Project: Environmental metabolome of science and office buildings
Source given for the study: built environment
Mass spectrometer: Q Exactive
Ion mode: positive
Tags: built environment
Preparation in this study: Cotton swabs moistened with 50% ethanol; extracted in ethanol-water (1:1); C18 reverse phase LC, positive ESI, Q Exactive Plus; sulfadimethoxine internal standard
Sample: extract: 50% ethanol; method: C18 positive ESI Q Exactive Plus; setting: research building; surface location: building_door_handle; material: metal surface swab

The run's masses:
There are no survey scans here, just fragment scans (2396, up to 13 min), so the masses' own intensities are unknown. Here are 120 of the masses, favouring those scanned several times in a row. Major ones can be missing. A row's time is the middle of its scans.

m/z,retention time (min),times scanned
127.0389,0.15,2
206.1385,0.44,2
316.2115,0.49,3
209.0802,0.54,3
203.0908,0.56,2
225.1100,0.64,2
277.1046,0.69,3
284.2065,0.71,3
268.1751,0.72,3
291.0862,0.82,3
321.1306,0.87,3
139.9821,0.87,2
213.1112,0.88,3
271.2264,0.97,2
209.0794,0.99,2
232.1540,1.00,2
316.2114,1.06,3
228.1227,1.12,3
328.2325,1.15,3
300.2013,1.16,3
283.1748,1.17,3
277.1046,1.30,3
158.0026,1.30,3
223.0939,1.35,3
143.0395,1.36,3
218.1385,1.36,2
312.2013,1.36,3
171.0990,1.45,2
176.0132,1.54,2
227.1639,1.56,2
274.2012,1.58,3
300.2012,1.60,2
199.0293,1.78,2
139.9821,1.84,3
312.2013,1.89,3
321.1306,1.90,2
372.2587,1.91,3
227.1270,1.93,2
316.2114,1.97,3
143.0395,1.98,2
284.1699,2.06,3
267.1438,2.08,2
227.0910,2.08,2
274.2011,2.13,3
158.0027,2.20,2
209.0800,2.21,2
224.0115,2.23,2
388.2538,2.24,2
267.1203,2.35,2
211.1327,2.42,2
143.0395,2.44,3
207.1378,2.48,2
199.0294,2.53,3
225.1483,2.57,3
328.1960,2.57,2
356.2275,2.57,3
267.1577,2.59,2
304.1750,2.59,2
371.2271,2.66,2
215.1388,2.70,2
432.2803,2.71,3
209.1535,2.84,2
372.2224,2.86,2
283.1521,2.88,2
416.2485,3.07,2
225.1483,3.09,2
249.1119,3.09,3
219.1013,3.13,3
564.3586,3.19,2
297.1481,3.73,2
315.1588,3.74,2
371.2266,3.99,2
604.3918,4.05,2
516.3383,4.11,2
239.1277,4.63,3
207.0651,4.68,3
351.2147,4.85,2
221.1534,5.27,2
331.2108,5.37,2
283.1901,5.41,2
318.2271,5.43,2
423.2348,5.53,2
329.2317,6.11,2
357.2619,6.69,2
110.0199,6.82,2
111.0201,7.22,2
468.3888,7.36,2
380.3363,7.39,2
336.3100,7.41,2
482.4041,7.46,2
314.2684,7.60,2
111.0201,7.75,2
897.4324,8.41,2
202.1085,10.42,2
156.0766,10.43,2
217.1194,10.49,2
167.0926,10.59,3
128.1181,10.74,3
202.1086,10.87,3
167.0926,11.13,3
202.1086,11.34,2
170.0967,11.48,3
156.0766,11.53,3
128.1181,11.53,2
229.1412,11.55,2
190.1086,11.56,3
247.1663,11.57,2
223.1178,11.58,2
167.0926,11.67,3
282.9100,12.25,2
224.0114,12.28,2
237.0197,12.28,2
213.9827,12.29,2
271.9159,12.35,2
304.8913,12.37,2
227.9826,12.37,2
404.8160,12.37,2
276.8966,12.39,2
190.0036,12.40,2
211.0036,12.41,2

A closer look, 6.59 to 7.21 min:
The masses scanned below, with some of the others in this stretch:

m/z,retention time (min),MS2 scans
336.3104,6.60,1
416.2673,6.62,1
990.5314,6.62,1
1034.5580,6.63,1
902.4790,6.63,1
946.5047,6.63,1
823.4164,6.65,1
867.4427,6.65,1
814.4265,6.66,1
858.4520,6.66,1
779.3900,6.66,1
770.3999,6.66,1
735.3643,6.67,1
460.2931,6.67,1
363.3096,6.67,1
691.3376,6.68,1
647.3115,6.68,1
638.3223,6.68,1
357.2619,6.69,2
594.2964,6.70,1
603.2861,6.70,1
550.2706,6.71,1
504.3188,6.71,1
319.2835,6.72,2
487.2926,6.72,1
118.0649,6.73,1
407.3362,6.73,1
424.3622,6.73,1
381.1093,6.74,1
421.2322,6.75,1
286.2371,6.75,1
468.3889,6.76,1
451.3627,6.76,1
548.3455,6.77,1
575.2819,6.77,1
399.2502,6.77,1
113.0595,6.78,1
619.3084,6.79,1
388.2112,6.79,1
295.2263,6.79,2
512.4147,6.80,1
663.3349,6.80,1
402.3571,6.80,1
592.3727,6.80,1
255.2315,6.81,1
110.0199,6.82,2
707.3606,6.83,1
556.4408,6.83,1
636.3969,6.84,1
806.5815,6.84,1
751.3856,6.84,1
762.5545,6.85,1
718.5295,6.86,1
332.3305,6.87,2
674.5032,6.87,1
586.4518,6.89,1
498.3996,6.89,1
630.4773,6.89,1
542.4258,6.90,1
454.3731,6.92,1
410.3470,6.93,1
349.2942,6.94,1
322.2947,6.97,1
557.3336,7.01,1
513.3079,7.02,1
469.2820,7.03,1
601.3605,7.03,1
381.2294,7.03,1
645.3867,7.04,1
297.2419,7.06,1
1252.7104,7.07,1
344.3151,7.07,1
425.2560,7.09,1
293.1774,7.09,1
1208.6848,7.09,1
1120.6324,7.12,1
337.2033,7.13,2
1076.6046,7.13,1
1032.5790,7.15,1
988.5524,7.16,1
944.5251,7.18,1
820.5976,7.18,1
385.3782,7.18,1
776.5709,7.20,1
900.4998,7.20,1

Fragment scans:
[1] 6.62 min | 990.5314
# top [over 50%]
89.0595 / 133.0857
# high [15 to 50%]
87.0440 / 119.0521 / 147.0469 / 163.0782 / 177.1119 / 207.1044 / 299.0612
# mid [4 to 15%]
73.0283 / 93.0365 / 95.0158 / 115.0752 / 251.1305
By mass alone: 115.0752 C6H11O2+, 89.0595 C4H9O2+, 87.0440 C4H7O2+, 73.0283 C3H5O2+. Often a marker: 89.0595 (polyethylene glycol unit); isomers are possible. No formula scored well. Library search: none.

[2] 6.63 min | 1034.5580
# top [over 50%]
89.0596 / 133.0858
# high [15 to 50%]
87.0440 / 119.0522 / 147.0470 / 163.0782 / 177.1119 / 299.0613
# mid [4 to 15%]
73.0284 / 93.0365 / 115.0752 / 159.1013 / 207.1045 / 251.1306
By mass alone: 159.1013 C8H15O3+, 115.0752 C6H11O2+, 89.0596 C4H9O2+, 87.0440 C4H7O2+, 73.0284 C3H5O2+. Often a marker: 89.0596 (polyethylene glycol unit); isomers are possible. No formula scored well. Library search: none.

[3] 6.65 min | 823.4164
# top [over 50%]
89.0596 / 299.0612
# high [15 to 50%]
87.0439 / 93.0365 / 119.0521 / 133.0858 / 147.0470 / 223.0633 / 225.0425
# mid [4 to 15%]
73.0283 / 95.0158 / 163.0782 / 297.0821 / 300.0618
By mass alone: 89.0596 C4H9O2+, 87.0439 C4H7O2+, 73.0283 C3H5O2+. Often a marker: 89.0596 (polyethylene glycol unit); isomers are possible. No formula scored well. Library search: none.

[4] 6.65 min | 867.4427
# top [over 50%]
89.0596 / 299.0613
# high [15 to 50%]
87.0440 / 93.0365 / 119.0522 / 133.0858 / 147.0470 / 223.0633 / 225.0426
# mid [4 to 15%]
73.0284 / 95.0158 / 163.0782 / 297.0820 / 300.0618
By mass alone: 89.0596 C4H9O2+, 87.0440 C4H7O2+, 73.0284 C3H5O2+. Often a marker: 89.0596 (polyethylene glycol unit); isomers are possible. No formula scored well. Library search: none.

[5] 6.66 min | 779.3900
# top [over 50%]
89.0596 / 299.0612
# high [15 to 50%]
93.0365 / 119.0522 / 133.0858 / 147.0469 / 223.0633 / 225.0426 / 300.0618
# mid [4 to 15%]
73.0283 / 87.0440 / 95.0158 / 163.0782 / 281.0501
By mass alone: 89.0596 C4H9O2+, 87.0440 C4H7O2+, 73.0283 C3H5O2+. Often a marker: 89.0596 (polyethylene glycol unit); isomers are possible. No formula scored well. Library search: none.

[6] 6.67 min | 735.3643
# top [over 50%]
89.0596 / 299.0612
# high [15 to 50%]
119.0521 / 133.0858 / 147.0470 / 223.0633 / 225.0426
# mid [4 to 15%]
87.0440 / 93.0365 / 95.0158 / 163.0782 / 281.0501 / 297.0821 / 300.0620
By mass alone: 89.0596 C4H9O2+, 87.0440 C4H7O2+. Often a marker: 89.0596 (polyethylene glycol unit); isomers are possible. No formula scored well. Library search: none.

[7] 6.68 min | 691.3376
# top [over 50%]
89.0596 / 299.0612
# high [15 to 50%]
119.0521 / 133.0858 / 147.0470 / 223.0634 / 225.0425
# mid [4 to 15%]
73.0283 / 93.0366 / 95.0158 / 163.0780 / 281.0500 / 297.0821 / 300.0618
By mass alone: 89.0596 C4H9O2+, 73.0283 C3H5O2+. Often a marker: 89.0596 (polyethylene glycol unit); isomers are possible. No formula scored well. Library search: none.

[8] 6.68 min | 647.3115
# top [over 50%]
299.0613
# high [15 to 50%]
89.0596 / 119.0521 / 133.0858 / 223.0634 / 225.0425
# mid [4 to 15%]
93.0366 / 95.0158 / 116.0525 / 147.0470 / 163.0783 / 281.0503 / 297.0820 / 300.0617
By mass alone: 89.0596 C4H9O2+. Often a marker: 89.0596 (polyethylene glycol unit); isomers are possible. No formula scored well. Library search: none.

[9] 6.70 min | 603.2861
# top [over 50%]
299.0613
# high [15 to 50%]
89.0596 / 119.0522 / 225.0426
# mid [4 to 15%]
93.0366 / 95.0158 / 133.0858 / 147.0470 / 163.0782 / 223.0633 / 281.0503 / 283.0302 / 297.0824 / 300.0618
By mass alone: 89.0596 C4H9O2+. Often a marker: 89.0596 (polyethylene glycol unit); isomers are possible. No formula scored well. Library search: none.

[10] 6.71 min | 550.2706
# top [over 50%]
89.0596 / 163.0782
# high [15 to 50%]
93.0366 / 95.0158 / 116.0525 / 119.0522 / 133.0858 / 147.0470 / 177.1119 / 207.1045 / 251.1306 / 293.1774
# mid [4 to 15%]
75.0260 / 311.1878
By mass alone: 89.0596 C4H9O2+. Often a marker: 89.0596 (polyethylene glycol unit); isomers are possible. No formula scored well. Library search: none.

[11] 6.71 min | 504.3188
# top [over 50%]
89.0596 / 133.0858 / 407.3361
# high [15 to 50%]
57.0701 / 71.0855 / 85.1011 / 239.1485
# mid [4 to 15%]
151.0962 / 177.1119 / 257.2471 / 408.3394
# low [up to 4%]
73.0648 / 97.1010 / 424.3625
[M+NH4]+ of C22H46O9S; probably C12-alkyl-5-ethoxy-sulfate, CCCCCCCCCCCCOCCOCCOCCOCCOCCOS(=O)(=O)O or a near isomer. Likely class: Organic sulfuric acids and derivatives.
Assigned peaks:
  57.0701 C4H9+
  71.0855 C5H11+
  85.1011 C6H13+
  89.0596 C4H9O2+
  151.0962 C6H15O4+
  239.1485 C10H23O6+
  257.2471 C16H33O2+
  407.3361 C22H47O6+ (loss of H3NO3S)

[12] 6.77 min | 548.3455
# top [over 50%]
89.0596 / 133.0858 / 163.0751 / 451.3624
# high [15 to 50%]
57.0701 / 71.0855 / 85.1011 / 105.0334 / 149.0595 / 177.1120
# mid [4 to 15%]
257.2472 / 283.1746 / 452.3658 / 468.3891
Tentatively CCCCCCCCCCCCOCCOCCOCCOCCOCCOCCOS(=O)(=O)O or a related isomer (C24H50O10S, [M+NH4]+). Likely class: Organic sulfuric acids and derivatives.
Assigned peaks:
  57.0701 C4H9+
  71.0855 C5H11+
  85.1011 C6H13+
  89.0596 C4H9O2+
  105.0334 C7H5O+
  149.0595 C9H9O2+
  163.0751 C10H11O2+
  257.2472 C16H33O2+
  283.1746 C12H27O7+
  451.3624 C24H51O7+ (loss of H3NO3S)

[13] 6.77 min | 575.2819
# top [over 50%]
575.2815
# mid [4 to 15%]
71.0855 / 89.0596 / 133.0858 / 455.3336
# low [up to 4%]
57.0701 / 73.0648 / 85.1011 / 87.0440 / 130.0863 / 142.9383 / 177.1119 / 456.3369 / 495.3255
Comes out with scan 12, and the two masses fit one molecule, C24H50O10S, as [M+NH4]+ there and [M+2Na-H]+ here. From this scan alone: Losses from the precursor: SO3 to 495.3255. By mass alone: 130.0863 C6H12NO2+, 89.0596 C4H9O2+, 87.0440 C4H7O2+, 85.1011 C6H13+, 73.0648 C4H9O+, 71.0855 C5H11+, 57.0701 C4H9+. Often a marker: 89.0596 (polyethylene glycol unit); isomers are possible. No formula scored well. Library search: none.

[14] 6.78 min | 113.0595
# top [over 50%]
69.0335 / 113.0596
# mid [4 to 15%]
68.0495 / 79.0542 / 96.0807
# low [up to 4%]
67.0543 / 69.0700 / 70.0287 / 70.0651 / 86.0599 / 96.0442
Composition C6H9O2+; not identified further. May be an in-source fragment.
Assigned peaks:
  69.0335 C4H5O+ (loss of C2H4O)
  69.0700 C5H9+ (loss of CO2)
  113.0596 C6H9O2+ precursor

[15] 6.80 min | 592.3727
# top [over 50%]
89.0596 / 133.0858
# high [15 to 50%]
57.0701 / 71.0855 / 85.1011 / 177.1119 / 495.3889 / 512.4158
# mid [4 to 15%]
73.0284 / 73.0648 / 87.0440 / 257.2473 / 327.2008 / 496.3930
Tentatively CCCCCCCCCCCCOCCOCCOCCOCCOCCOCCOCCOS(=O)(=O)O or a related isomer (C26H54O11S, [M+NH4]+).
Assigned peaks:
  57.0701 C4H9+
  71.0855 C5H11+
  73.0284 C3H5O2+
  73.0648 C4H9O+
  85.1011 C6H13+
  87.0440 C4H7O2+
  89.0596 C4H9O2+
  257.2473 C16H33O2+
  327.2008 C14H31O8+
  495.3889 C26H55O8+ (loss of H3NO3S)

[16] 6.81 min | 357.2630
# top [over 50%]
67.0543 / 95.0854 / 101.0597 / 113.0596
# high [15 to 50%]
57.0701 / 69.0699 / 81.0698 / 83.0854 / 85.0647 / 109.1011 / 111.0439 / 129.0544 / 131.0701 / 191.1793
Composition C20H37O5+; not identified further. This ion alone may not settle the call.
Assigned peaks:
  57.0701 C4H9+
  67.0543 C5H7+
  69.0699 C5H9+
  81.0698 C6H9+
  83.0854 C6H11+
  85.0647 C5H9O+
  95.0854 C7H11+
  101.0597 C5H9O2+
  109.1011 C8H13+
  111.0439 C6H7O2+
  113.0596 C6H9O2+
  129.0544 C6H9O3+
  131.0701 C6H11O3+
  191.1793 C14H23+

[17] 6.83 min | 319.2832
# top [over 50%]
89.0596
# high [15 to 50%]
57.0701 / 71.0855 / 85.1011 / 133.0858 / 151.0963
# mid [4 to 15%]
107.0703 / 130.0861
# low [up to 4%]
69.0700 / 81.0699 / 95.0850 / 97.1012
Level 2: Triethylene Glycol Monododecyl Ether | C18H38O4 | [M+H]+ | CCCCCCCCCCCCOCCOCCOCCO Chain isomers are possible.
Assigned peaks:
  57.0701 C4H9+
  71.0855 C5H11+
  85.1011 C6H13+
  97.1012 C7H13+
  107.0703 C4H11O3+
  151.0963 C6H15O4+

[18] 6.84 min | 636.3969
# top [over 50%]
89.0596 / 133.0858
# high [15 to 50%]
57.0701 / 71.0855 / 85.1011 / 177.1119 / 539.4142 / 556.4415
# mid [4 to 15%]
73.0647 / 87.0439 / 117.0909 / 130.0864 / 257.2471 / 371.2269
Tentatively CCCCCCCCCCCCOCCOCCOCCOCCOCCOCCOCCOCCOS(=O)(=O)O or a related isomer (C28H58O12S, [M+NH4]+).
Assigned peaks:
  57.0701 C4H9+
  71.0855 C5H11+
  73.0647 C4H9O+
  85.1011 C6H13+
  87.0439 C4H7O2+
  89.0596 C4H9O2+
  117.0909 C6H13O2+
  257.2471 C16H33O2+
  371.2269 C16H35O9+
  539.4142 C28H59O9+ (loss of H3NO3S)

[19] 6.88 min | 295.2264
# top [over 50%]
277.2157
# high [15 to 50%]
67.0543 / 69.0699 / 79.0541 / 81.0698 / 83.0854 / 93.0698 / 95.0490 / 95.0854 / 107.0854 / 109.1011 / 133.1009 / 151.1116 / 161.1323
Composition C18H31O3+; not identified further.
Assigned peaks:
  67.0543 C5H7+
  69.0699 C5H9+
  79.0541 C6H7+
  81.0698 C6H9+
  83.0854 C6H11+
  93.0698 C7H9+
  95.0490 C6H7O+
  95.0854 C7H11+
  107.0854 C8H11+
  109.1011 C8H13+
  151.1116 C10H15O+
  161.1323 C12H17+
  277.2157 C18H29O2+ (loss of H2O)

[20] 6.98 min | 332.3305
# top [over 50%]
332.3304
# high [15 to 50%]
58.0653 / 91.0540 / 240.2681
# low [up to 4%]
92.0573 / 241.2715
Composition C23H42N+; not identified further.
Assigned peaks:
  58.0653 C3H8N+
  91.0540 C7H7+
  240.2681 C16H34N+ (loss of C7H8)
  332.3304 C23H42N+ precursor

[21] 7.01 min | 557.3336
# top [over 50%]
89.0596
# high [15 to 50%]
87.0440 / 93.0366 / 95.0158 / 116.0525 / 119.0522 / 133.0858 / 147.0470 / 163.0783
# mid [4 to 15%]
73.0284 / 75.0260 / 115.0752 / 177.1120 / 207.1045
By mass alone: 115.0752 C6H11O2+, 89.0596 C4H9O2+, 87.0440 C4H7O2+, 73.0284 C3H5O2+. Often a marker: 89.0596 (polyethylene glycol unit); isomers are possible. No formula scored well. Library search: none.

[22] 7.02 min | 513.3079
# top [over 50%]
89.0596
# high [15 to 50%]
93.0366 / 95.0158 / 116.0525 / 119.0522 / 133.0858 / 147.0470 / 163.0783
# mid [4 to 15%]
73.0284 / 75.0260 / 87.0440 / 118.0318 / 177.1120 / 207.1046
By mass alone: 89.0596 C4H9O2+, 87.0440 C4H7O2+, 73.0284 C3H5O2+. Often a marker: 89.0596 (polyethylene glycol unit); isomers are possible. Candidate ion formulas, none certain: C24H49O9S+, score 0.21. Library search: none.

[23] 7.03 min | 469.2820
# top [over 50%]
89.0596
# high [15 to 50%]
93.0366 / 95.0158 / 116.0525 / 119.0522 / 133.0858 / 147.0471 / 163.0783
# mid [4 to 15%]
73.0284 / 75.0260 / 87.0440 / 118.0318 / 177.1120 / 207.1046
By mass alone: 89.0596 C4H9O2+, 87.0440 C4H7O2+, 73.0284 C3H5O2+. Often a marker: 89.0596 (polyethylene glycol unit); isomers are possible. Candidate ion formulas, none certain: C22H45O8S+, score 0.09. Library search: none.

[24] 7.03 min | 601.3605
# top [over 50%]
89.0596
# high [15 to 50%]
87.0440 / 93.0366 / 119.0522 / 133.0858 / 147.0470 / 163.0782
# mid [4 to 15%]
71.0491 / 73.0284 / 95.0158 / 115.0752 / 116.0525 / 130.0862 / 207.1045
By mass alone: 130.0862 C6H12NO2+, 115.0752 C6H11O2+, 89.0596 C4H9O2+, 87.0440 C4H7O2+, 73.0284 C3H5O2+, 71.0491 C4H7O+. Often a marker: 89.0596 (polyethylene glycol unit); isomers are possible. No formula scored well. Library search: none.

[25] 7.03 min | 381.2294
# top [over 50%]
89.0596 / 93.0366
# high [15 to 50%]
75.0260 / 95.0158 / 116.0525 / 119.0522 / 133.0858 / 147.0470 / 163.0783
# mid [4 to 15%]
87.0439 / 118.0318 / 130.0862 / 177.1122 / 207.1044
By mass alone: 130.0862 C6H12NO2+, 89.0596 C4H9O2+, 87.0439 C4H7O2+. Often a marker: 89.0596 (polyethylene glycol unit); isomers are possible. Candidate ion formulas, none certain: C18H37O6S+, score 0.12. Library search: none.

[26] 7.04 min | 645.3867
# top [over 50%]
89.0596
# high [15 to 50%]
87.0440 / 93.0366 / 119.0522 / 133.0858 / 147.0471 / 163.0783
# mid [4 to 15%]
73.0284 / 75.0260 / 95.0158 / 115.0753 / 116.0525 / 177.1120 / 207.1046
By mass alone: 115.0753 C6H11O2+, 89.0596 C4H9O2+, 87.0440 C4H7O2+, 73.0284 C3H5O2+. Often a marker: 89.0596 (polyethylene glycol unit); isomers are possible. No formula scored well. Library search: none.

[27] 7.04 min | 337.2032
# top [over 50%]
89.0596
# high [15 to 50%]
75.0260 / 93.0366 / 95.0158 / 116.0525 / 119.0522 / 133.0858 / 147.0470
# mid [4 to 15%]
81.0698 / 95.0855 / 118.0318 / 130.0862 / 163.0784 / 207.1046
By mass alone: 130.0862 C6H12NO2+, 89.0596 C4H9O2+. Often a marker: 89.0596 (polyethylene glycol unit); isomers are possible. No formula scored well. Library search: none.

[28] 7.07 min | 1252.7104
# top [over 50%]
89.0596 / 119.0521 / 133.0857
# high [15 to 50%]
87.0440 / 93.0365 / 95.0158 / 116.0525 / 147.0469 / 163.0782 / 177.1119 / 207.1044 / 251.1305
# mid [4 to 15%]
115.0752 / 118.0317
By mass alone: 115.0752 C6H11O2+, 89.0596 C4H9O2+, 87.0440 C4H7O2+. Often a marker: 89.0596 (polyethylene glycol unit); isomers are possible. No formula scored well. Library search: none.

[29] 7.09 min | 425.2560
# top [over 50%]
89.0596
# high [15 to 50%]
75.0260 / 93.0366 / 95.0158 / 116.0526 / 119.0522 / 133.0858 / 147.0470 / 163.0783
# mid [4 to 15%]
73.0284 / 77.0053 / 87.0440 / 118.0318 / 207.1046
By mass alone: 89.0596 C4H9O2+, 87.0440 C4H7O2+, 73.0284 C3H5O2+. Often a marker: 89.0596 (polyethylene glycol unit); isomers are possible. Candidate ion formulas, none certain: C20H41O7S+, score 0.34. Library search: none.

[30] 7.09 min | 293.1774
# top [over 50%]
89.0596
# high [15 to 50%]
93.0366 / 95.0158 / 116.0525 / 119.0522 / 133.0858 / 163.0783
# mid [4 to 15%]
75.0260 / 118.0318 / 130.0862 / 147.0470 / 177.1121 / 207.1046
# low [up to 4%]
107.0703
Candidate ion formulas, none certain: C14H29O4S+, score 0.60. The first would be C14H28O4S as [M+H]+. Under C14H29O4S+: fragments: 207.1046 C9H19O3S+, 163.0783 C7H15O2S+, 147.0470 C6H11O2S+, 119.0522 C5H11OS+, 95.0158 C2H7O2S+, 93.0366 C3H9OS+, 75.0260 C3H7S+. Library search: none.

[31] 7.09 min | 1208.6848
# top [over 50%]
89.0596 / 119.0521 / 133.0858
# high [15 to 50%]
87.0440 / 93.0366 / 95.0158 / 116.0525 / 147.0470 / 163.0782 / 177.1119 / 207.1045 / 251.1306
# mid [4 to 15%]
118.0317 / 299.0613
By mass alone: 89.0596 C4H9O2+, 87.0440 C4H7O2+. Often a marker: 89.0596 (polyethylene glycol unit); isomers are possible. No formula scored well. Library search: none.

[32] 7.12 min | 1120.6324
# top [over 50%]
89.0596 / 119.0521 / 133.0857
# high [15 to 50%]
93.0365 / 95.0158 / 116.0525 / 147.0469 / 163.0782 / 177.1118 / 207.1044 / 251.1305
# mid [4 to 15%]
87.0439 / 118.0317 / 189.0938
By mass alone: 89.0596 C4H9O2+, 87.0439 C4H7O2+. Often a marker: 89.0596 (polyethylene glycol unit); isomers are possible. No formula scored well. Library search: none.

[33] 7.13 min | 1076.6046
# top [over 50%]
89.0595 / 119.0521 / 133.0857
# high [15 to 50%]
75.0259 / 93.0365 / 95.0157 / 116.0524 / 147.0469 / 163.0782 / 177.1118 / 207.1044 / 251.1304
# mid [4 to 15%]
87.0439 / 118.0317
By mass alone: 89.0595 C4H9O2+, 87.0439 C4H7O2+. Often a marker: 89.0595 (polyethylene glycol unit); isomers are possible. No formula scored well. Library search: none.

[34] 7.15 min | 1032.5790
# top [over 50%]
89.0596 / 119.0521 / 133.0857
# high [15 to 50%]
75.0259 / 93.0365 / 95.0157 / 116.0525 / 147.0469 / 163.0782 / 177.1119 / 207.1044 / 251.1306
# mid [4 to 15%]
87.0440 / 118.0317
By mass alone: 89.0596 C4H9O2+, 87.0440 C4H7O2+. Often a marker: 89.0596 (polyethylene glycol unit); isomers are possible. No formula scored well. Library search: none.

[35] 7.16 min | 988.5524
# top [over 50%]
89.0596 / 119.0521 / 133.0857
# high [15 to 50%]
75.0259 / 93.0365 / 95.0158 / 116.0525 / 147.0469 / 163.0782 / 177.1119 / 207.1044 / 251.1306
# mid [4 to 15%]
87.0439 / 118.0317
By mass alone: 89.0596 C4H9O2+, 87.0439 C4H7O2+. Often a marker: 89.0596 (polyethylene glycol unit); isomers are possible. No formula scored well. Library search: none.

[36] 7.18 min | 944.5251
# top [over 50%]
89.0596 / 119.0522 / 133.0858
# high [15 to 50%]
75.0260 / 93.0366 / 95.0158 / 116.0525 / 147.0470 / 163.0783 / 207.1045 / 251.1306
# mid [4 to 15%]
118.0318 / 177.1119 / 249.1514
By mass alone: 89.0596 C4H9O2+. Often a marker: 89.0596 (polyethylene glycol unit); isomers are possible. No formula scored well. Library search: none.

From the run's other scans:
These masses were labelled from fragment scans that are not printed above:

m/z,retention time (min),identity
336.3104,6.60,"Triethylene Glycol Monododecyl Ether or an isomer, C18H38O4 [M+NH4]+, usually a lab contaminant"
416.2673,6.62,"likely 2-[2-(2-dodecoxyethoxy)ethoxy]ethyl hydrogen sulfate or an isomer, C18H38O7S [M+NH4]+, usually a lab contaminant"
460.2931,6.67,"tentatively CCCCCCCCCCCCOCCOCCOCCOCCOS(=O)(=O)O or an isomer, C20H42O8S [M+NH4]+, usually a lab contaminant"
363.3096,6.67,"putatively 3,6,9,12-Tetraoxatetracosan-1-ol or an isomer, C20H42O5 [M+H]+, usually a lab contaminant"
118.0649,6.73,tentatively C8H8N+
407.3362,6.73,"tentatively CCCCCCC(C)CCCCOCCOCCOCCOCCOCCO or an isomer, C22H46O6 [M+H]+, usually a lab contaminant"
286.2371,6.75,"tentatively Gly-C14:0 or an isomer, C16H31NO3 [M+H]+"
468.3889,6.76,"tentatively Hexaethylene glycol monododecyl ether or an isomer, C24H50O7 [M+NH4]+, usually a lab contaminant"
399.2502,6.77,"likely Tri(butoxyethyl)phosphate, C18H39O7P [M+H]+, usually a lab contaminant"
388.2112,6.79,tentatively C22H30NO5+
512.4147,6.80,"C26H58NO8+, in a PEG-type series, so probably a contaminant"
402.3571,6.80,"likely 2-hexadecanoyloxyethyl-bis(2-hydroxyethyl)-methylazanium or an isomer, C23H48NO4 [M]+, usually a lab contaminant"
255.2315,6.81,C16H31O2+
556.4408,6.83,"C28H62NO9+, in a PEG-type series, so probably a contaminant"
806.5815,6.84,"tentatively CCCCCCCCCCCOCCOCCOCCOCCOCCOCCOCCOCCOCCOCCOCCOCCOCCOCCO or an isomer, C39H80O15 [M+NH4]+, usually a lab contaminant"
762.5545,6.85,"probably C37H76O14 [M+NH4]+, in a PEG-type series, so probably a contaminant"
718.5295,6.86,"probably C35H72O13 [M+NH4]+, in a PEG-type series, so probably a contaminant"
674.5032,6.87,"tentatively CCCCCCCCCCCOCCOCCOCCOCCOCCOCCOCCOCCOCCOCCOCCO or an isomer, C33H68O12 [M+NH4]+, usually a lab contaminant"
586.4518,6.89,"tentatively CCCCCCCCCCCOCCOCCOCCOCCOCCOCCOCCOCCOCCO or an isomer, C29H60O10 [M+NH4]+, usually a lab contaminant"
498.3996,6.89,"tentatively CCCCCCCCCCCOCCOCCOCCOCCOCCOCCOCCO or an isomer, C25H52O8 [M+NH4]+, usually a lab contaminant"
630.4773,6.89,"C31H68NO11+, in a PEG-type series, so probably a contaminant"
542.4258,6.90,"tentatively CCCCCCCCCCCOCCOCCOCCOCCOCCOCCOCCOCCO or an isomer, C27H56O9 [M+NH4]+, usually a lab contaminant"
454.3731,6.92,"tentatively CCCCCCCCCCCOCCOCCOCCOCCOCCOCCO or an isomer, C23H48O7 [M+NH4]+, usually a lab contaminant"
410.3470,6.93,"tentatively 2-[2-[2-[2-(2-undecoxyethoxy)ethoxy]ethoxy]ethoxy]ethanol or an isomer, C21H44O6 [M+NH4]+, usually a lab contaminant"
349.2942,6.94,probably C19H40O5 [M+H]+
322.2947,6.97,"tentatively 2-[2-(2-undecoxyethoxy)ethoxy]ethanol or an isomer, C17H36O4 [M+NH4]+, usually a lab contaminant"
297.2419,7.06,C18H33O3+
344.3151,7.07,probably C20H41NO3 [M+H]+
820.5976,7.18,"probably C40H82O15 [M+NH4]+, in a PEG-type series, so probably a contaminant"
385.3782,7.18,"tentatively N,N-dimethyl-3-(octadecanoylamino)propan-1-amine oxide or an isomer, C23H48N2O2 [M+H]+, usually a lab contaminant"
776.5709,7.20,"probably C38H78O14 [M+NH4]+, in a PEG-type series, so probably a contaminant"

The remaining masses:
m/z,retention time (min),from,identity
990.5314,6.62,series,"likely a PEG-type polymer or detergent, in a series with steps of C2H4O"
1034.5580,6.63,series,"likely a PEG-type polymer or detergent, in a series with steps of C2H4O"
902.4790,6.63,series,"likely a PEG-type polymer or detergent, in a series with steps of C2H4O"
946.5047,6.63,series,"likely a PEG-type polymer or detergent, in a series with steps of C2H4O"
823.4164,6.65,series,"likely a PEG-type polymer or detergent, in a series with steps of C2H4O"
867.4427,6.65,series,"likely a PEG-type polymer or detergent, in a series with steps of C2H4O"
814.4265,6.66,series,"likely a PEG-type polymer or detergent, in a series with steps of C2H4O"
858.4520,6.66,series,"likely a PEG-type polymer or detergent, in a series with steps of C2H4O"
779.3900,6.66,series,"likely a PEG-type polymer or detergent, in a series with steps of C2H4O"
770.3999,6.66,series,"likely a PEG-type polymer or detergent, in a series with steps of C2H4O"
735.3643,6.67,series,"likely a PEG-type polymer or detergent, in a series with steps of C2H4O"
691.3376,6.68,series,"likely a PEG-type polymer or detergent, in a series with steps of C2H4O"
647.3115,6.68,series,"likely a PEG-type polymer or detergent, in a series with steps of C2H4O"
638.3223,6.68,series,"likely a PEG-type polymer or detergent, in a series with steps of C2H4O"
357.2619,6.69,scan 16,probably C20H37O5+
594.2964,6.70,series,"likely a PEG-type polymer or detergent, in a series with steps of C2H4O"
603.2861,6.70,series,"likely a PEG-type polymer or detergent, in a series with steps of C2H4O"
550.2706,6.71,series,"likely a PEG-type polymer or detergent, in a series with steps of C2H4O"
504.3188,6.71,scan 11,"likely C12-alkyl-5-ethoxy-sulfate or an isomer, C22H46O9S [M+NH4]+, usually a lab contaminant"
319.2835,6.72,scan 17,"putatively Triethylene Glycol Monododecyl Ether or an isomer, C18H38O4 [M+H]+, usually a lab contaminant"
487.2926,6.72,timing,"probably [M+H]+ of the molecule that gives 504.3188 (likely C12-alkyl-5-ethoxy-sulfate or an isomer), usually a lab contaminant"
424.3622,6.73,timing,"probably [M+NH4]+ of the molecule that gives 407.3362 (tentatively CCCCCCC(C)CCCCOCCOCCOCCOCCOCCO or an isomer), usually a lab contaminant"
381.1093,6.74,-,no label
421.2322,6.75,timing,"probably [M+Na]+ of the molecule that gives 399.2502 (likely Tri(butoxyethyl)phosphate), usually a lab contaminant"
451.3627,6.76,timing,"probably [M+H]+ of the molecule that gives 468.3889 (tentatively Hexaethylene glycol monododecyl ether or an isomer), usually a lab contaminant"
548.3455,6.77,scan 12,"tentatively CCCCCCCCCCCCOCCOCCOCCOCCOCCOCCOS(=O)(=O)O or an isomer, C24H50O10S [M+NH4]+, usually a lab contaminant"
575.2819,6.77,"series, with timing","probably [M+2Na-H]+ of the molecule that gives 548.3455 (tentatively CCCCCCCCCCCCOCCOCCOCCOCCOCCOCCOS(=O)(=O)O or an isomer), usually a lab contaminant"
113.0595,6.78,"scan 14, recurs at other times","C6H9O2+ (perhaps background, or a peak's tail)"
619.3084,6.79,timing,"probably [M+2Na-H]+ of the molecule that gives 592.3727 (tentatively CCCCCCCCCCCCOCCOCCOCCOCCOCCOCCOCCOS(=O)(=O)O or an isomer), usually a lab contaminant"
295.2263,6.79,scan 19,C18H31O3+
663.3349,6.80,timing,"probably [M+2Na-H]+ of the molecule that gives 636.3969 (C28H58O12S), usually a lab contaminant"
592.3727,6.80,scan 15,"tentatively CCCCCCCCCCCCOCCOCCOCCOCCOCCOCCOCCOS(=O)(=O)O or an isomer, C26H54O11S [M+NH4]+, usually a lab contaminant"
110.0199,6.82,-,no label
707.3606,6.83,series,"likely a PEG-type polymer or detergent, in a series with steps of C2H4O"
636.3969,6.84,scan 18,"tentatively CCCCCCCCCCCCOCCOCCOCCOCCOCCOCCOCCOCCOS(=O)(=O)O or an isomer, C28H58O12S [M+NH4]+, usually a lab contaminant"
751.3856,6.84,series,"likely a PEG-type polymer or detergent, in a series with steps of C2H4O"
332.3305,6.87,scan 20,C23H42N+
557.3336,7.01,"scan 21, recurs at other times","no label (perhaps background, or a peak's tail)"
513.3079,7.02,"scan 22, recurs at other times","no label (perhaps background, or a peak's tail)"
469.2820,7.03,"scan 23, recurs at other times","no label (perhaps background, or a peak's tail)"
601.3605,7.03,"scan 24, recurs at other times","no label (perhaps background, or a peak's tail)"
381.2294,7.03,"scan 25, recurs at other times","no label (perhaps background, or a peak's tail)"
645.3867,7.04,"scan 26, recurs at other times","no label (perhaps background, or a peak's tail)"
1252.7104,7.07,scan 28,no label
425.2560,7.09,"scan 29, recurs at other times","no label (perhaps background, or a peak's tail)"
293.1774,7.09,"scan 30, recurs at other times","no label (perhaps background, or a peak's tail)"
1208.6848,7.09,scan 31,no label
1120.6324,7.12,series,"likely a PEG-type polymer or detergent, in a series with steps of C2H4O"
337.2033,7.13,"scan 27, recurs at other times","no label (perhaps background, or a peak's tail)"
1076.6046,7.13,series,"likely a PEG-type polymer or detergent, in a series with steps of C2H4O"
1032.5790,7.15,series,"likely a PEG-type polymer or detergent, in a series with steps of C2H4O"
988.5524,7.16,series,"likely a PEG-type polymer or detergent, in a series with steps of C2H4O"
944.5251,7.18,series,"likely a PEG-type polymer or detergent, in a series with steps of C2H4O"
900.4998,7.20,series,"likely a PEG-type polymer or detergent, in a series with steps of C2H4O"

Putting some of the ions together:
- At 6.71 min, 2 masses probably come from one molecule, likely C12-alkyl-5-ethoxy-sulfate or an isomer (C22H46O9S), usually a lab contaminant: 504.3188 [M+NH4]+ and 487.2926 [M+H]+.
- At 6.73 min, 2 masses probably come from one molecule, tentatively CCCCCCC(C)CCCCOCCOCCOCCOCCOCCO or an isomer (C22H46O6), usually a lab contaminant: 407.3362 [M+H]+ and 424.3622 [M+NH4]+.
- At 6.76 min, 2 masses probably come from one molecule, tentatively Hexaethylene glycol monododecyl ether or an isomer (C24H50O7), usually a lab contaminant: 468.3889 [M+NH4]+ and 451.3627 [M+H]+.
- At 6.77 min, 2 masses probably come from one molecule, tentatively CCCCCCCCCCCCOCCOCCOCCOCCOCCOCCOS(=O)(=O)O or an isomer (C24H50O10S), usually a lab contaminant: 548.3455 [M+NH4]+ and 575.2819 [M+2Na-H]+.
- At 6.77 min, 2 masses probably come from one molecule, likely Tri(butoxyethyl)phosphate (C18H39O7P), usually a lab contaminant: 399.2502 [M+H]+ and 421.2322 [M+Na]+.
- At 6.80 min, 2 masses probably come from one molecule, tentatively CCCCCCCCCCCCOCCOCCOCCOCCOCCOCCOCCOS(=O)(=O)O or an isomer (C26H54O11S), usually a lab contaminant: 592.3727 [M+NH4]+ and 619.3084 [M+2Na-H]+.
- At 6.84 min, 2 masses probably come from one molecule, tentatively CCCCCCCCCCCCOCCOCCOCCOCCOCCOCCOCCOCCOS(=O)(=O)O or an isomer (C28H58O12S), usually a lab contaminant: 636.3969 [M+NH4]+ and 663.3349 [M+2Na-H]+.